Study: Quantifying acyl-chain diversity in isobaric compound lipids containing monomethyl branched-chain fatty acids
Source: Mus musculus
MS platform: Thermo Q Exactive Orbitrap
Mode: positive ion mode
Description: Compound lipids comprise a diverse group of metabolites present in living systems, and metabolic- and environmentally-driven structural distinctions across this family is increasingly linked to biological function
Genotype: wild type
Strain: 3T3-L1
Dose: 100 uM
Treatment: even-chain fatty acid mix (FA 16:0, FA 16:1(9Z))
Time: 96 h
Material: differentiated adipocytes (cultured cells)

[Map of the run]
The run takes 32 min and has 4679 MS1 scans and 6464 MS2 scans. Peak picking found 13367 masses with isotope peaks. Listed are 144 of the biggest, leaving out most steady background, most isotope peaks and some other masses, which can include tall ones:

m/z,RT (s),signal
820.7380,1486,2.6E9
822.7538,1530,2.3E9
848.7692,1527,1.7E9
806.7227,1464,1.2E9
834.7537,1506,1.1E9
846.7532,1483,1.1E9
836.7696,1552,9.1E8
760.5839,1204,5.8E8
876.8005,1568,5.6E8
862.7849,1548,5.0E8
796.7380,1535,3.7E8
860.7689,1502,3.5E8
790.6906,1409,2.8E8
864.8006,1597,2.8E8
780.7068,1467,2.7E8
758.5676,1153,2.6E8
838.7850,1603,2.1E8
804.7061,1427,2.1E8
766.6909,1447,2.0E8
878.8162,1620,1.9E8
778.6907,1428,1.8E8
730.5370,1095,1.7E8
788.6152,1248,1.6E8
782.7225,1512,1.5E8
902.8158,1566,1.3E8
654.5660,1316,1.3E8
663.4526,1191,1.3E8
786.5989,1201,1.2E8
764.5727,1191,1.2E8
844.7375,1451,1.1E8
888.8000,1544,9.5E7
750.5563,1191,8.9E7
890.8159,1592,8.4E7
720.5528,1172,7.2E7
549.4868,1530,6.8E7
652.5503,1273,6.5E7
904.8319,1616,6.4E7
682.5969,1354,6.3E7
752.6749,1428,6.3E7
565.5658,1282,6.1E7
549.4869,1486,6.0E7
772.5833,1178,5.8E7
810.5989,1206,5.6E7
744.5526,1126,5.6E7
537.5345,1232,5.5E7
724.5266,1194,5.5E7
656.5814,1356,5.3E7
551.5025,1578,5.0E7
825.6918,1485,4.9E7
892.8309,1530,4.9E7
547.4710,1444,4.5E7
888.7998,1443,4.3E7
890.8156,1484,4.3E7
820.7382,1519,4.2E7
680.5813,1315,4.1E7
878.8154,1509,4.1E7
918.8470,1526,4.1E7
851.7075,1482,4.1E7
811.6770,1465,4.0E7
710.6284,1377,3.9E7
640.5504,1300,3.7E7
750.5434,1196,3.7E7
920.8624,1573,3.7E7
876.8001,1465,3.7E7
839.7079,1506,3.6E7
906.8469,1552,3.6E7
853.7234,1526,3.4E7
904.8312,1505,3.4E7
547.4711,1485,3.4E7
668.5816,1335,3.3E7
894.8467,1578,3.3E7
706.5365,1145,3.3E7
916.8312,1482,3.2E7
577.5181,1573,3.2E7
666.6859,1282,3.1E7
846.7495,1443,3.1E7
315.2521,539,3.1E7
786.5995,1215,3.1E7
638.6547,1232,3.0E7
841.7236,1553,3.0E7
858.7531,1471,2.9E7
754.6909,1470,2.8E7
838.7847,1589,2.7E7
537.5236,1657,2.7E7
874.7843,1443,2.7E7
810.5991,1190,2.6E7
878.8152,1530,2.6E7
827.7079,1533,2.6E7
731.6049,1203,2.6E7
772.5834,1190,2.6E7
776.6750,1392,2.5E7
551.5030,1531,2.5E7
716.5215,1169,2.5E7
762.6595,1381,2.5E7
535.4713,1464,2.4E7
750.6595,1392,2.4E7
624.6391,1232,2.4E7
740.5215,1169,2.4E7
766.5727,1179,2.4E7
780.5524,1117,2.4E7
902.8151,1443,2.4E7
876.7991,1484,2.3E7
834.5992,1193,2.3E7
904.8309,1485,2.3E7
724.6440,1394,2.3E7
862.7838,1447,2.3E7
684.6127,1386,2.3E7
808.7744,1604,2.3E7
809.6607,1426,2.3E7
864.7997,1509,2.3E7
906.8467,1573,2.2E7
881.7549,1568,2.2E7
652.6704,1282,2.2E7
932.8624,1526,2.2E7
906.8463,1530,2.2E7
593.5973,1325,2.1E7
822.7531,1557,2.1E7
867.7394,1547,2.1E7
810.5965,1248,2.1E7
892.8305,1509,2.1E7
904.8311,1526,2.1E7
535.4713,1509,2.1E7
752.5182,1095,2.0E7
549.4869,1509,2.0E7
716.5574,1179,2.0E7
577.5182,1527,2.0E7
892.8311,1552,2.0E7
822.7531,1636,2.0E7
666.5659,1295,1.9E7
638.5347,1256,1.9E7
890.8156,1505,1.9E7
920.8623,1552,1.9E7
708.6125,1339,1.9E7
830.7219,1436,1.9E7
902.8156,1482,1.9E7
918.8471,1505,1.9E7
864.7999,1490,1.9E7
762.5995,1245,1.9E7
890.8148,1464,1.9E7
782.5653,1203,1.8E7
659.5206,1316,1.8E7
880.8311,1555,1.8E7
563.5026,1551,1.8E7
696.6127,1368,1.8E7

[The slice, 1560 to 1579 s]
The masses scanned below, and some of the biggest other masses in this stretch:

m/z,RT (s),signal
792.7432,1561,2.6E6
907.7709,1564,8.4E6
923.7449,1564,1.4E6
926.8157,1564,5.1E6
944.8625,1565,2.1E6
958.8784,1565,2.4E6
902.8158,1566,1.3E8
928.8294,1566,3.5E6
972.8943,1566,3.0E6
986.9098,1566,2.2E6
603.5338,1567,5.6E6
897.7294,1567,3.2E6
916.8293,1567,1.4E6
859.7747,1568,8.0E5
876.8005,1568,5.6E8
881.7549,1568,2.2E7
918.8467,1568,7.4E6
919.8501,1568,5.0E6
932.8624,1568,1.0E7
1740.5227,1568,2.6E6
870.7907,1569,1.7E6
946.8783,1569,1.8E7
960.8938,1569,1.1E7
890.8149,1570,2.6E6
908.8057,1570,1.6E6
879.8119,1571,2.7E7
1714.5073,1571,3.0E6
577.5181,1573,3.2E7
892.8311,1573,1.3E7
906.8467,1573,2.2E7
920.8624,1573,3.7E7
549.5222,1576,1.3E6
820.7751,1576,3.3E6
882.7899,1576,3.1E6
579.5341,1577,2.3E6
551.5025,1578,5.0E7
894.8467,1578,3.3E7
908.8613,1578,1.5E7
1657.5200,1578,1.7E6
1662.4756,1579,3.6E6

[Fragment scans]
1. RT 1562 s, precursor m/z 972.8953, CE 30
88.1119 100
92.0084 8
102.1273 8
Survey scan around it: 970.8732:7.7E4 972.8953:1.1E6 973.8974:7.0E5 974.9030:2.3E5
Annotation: Ion formula probably C62H118NO6+. A better scan would help confirm this. (p = 0.70)

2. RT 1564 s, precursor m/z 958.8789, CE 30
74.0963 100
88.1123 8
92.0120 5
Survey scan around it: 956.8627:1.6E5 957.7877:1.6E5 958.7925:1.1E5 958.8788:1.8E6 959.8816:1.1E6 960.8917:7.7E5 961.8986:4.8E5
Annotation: Ion formula probably C61H116NO6+. (p = 0.54)

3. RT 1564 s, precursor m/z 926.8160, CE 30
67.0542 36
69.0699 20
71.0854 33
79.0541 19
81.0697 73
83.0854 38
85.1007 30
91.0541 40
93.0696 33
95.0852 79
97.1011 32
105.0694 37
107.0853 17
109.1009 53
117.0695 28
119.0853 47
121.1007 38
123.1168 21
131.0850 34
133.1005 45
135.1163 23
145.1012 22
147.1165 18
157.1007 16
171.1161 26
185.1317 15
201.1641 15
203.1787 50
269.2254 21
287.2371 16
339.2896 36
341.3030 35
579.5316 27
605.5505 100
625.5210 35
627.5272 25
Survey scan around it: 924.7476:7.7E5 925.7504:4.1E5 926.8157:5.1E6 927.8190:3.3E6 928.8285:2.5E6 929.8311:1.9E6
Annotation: Likely formula C59H104O6 ([M+NH4]+, ion C59H108NO6+). (p = 1.00)

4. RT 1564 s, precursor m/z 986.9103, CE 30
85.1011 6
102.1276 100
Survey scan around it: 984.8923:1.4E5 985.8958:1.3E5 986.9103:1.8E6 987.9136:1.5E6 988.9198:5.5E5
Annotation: Ion formula probably C63H120NO6+. (p = 0.83) Class: Glycerolipids.

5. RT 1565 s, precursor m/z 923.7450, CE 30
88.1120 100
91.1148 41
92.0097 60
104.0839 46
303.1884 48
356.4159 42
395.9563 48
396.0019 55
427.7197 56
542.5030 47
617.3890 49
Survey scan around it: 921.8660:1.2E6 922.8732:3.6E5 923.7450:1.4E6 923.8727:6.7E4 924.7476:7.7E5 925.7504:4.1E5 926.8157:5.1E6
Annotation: The ion is C57H104KO6+. This ion alone may not settle the call. Much of the strong signal is not assigned to this ion.

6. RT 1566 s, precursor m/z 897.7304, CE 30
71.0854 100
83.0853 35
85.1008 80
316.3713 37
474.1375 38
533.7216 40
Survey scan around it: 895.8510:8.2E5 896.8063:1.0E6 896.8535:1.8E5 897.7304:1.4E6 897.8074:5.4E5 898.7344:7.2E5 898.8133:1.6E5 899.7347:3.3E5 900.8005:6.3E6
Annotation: Ion formula probably C55H102KO6+.

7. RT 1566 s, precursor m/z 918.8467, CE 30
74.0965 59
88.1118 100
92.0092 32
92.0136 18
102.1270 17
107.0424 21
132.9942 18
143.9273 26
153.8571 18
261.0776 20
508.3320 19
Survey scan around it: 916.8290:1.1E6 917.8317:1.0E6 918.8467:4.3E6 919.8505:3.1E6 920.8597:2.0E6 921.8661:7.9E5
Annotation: Ion formula probably C58H112NO6+. (p = 0.81) Class: Glycerolipids.

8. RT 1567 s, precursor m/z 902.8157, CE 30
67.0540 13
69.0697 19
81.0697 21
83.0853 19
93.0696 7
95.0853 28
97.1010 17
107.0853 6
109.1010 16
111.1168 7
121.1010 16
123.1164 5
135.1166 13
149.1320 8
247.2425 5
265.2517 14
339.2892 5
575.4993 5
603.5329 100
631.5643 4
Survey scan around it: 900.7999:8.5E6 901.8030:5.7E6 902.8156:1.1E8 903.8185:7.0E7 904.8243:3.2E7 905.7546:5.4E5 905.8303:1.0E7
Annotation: Elutes with scan 5, and together they fit one molecule, C57H104O6, as [M+K]+ there and [M+NH4]+ here. [M+NH4]+ of TG 54:3, C57H104O6 (rule-based lipid annotation).

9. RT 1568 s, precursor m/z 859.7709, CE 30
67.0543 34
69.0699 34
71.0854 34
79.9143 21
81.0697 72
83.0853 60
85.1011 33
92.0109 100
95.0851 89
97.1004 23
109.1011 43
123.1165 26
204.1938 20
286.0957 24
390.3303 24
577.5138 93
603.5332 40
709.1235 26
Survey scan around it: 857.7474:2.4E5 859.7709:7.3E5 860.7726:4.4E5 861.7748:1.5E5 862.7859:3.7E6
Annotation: Appears at about the same time as scan 6, and the two masses fit one molecule, C55H102O6, as [M+K]+ there and [M+H]+ here. The ion is then C55H103O6+.

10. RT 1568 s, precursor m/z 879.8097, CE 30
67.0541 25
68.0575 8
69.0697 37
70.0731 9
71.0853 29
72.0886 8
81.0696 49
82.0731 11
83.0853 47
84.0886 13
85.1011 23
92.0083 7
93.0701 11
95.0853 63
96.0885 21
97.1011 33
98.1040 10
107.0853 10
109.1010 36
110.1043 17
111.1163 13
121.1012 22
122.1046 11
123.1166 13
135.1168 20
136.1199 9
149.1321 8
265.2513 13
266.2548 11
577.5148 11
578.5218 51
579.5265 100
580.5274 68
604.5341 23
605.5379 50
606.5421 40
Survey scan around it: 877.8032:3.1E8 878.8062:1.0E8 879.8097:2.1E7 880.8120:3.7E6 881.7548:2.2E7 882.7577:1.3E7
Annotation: The ion is C54H107N2O6+. This ion alone may not settle the call. (p = 0.96)

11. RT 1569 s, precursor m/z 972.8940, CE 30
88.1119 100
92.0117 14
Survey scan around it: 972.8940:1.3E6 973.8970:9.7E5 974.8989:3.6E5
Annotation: Ion formula probably C62H118NO6+. (p = 0.59)

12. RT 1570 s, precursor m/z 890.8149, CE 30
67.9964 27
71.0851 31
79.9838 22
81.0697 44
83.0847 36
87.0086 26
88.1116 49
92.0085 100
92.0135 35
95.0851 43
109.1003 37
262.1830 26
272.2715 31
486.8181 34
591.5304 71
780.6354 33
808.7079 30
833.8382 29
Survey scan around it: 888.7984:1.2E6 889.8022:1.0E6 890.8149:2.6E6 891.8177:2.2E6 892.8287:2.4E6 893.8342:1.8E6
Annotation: Ion formula probably C56H108NO6+.

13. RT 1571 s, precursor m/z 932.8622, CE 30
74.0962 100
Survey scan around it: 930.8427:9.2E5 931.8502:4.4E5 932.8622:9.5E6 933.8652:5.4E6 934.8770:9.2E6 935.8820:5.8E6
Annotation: The ion is C59H114NO6+. (p = 0.96) Class: Glycerolipids.

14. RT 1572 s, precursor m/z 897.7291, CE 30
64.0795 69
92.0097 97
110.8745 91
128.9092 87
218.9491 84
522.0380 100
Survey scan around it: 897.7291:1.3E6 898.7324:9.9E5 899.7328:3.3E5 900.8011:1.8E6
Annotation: Appears at about the same time as scan 9, and together they fit one molecule, C55H102O6, as [M+H]+ there and [M+K]+ here. So this ion is probably C55H102KO6+.

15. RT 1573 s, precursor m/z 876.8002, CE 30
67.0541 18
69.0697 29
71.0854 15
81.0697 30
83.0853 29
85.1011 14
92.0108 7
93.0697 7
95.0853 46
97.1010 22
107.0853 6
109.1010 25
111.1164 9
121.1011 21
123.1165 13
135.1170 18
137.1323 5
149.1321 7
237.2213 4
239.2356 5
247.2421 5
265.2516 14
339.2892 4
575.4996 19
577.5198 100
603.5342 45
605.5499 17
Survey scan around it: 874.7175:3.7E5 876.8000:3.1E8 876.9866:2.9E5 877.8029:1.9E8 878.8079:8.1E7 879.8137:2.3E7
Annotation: Comes out with scan 9, and the two masses fit one molecule, C55H102O6, as [M+H]+ there and [M+NH4]+ here. Lipid: TG 52:2 (C55H102O6, [M+NH4]+).

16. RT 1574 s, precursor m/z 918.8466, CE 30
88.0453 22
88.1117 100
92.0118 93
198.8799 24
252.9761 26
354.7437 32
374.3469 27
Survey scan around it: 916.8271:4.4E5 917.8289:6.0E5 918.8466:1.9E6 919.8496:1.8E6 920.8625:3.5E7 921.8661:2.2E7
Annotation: Ion formula probably C58H112NO6+.

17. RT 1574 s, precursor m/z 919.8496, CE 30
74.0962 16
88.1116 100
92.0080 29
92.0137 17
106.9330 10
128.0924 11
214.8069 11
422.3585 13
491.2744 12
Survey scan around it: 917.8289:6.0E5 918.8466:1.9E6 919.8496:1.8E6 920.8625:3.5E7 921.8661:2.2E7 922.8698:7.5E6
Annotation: Ion formula probably C58H112NO6+. The selected precursor is its M+1 isotope peak. (p = 0.82)

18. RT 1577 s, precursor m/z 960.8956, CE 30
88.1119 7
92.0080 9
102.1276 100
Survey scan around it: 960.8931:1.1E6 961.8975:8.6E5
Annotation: Ion formula probably C61H118NO6+. (p = 0.72)

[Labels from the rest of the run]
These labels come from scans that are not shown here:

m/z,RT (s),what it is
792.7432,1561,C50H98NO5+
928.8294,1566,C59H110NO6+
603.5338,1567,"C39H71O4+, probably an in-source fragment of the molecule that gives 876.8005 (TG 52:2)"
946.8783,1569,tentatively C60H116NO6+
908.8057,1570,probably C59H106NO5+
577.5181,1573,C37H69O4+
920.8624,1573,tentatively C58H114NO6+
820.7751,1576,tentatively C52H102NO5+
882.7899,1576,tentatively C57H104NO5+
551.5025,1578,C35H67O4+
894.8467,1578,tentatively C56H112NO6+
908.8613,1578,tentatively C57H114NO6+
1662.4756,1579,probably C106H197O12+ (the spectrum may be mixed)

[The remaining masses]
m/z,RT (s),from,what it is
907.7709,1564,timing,probably [M+Na]+ of the molecule that gives 902.8158 (TG 54:3)
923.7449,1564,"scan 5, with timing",probably [M+K]+ of the molecule that gives 902.8158 (TG 54:3)
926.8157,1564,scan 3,probably C59H104O6 [M+NH4]+
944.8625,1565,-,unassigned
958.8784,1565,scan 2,tentatively C61H116NO6+
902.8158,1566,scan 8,"TG 54:3, C57H104O6 [M+NH4]+"
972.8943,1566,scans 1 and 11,tentatively C62H118NO6+
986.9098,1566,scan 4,tentatively C63H120NO6+
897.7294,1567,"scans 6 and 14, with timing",probably [M+K]+ of the molecule that gives 876.8005 (TG 52:2)
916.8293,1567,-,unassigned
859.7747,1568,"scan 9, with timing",probably [M+H]+ of the molecule that gives 876.8005 (TG 52:2)
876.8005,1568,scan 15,"TG 52:2, C55H102O6 [M+NH4]+"
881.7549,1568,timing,probably [M+Na]+ of the molecule that gives 876.8005 (TG 52:2)
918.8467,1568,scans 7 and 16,tentatively C58H112NO6+
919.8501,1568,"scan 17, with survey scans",probably an isotope peak of 918.8467
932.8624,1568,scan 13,C59H114NO6+
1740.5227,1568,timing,probably [2M+Na]+ of the molecule that gives 876.8005 (TG 52:2)
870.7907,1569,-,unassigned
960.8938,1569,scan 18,tentatively C61H118NO6+
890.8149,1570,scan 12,tentatively C56H108NO6+
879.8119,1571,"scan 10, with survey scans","probably an isotope peak of 876.8005, and not the ion that its scan alone suggests"
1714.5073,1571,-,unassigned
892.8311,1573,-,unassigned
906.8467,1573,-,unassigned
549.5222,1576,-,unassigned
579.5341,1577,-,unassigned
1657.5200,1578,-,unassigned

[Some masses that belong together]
- At 1566 s, 3 masses probably come from one molecule, TG 54:3 (C57H104O6): 902.8158 [M+NH4]+, 907.7709 [M+Na]+ and 923.7449 [M+K]+.
- At 1568 s, 6 masses probably come from one molecule, TG 52:2 (C55H102O6): 876.8005 [M+NH4]+, 859.7747 [M+H]+, 881.7549 [M+Na]+, 897.7294 [M+K]+, 1740.5227 [2M+Na]+ and 603.5338 fragment.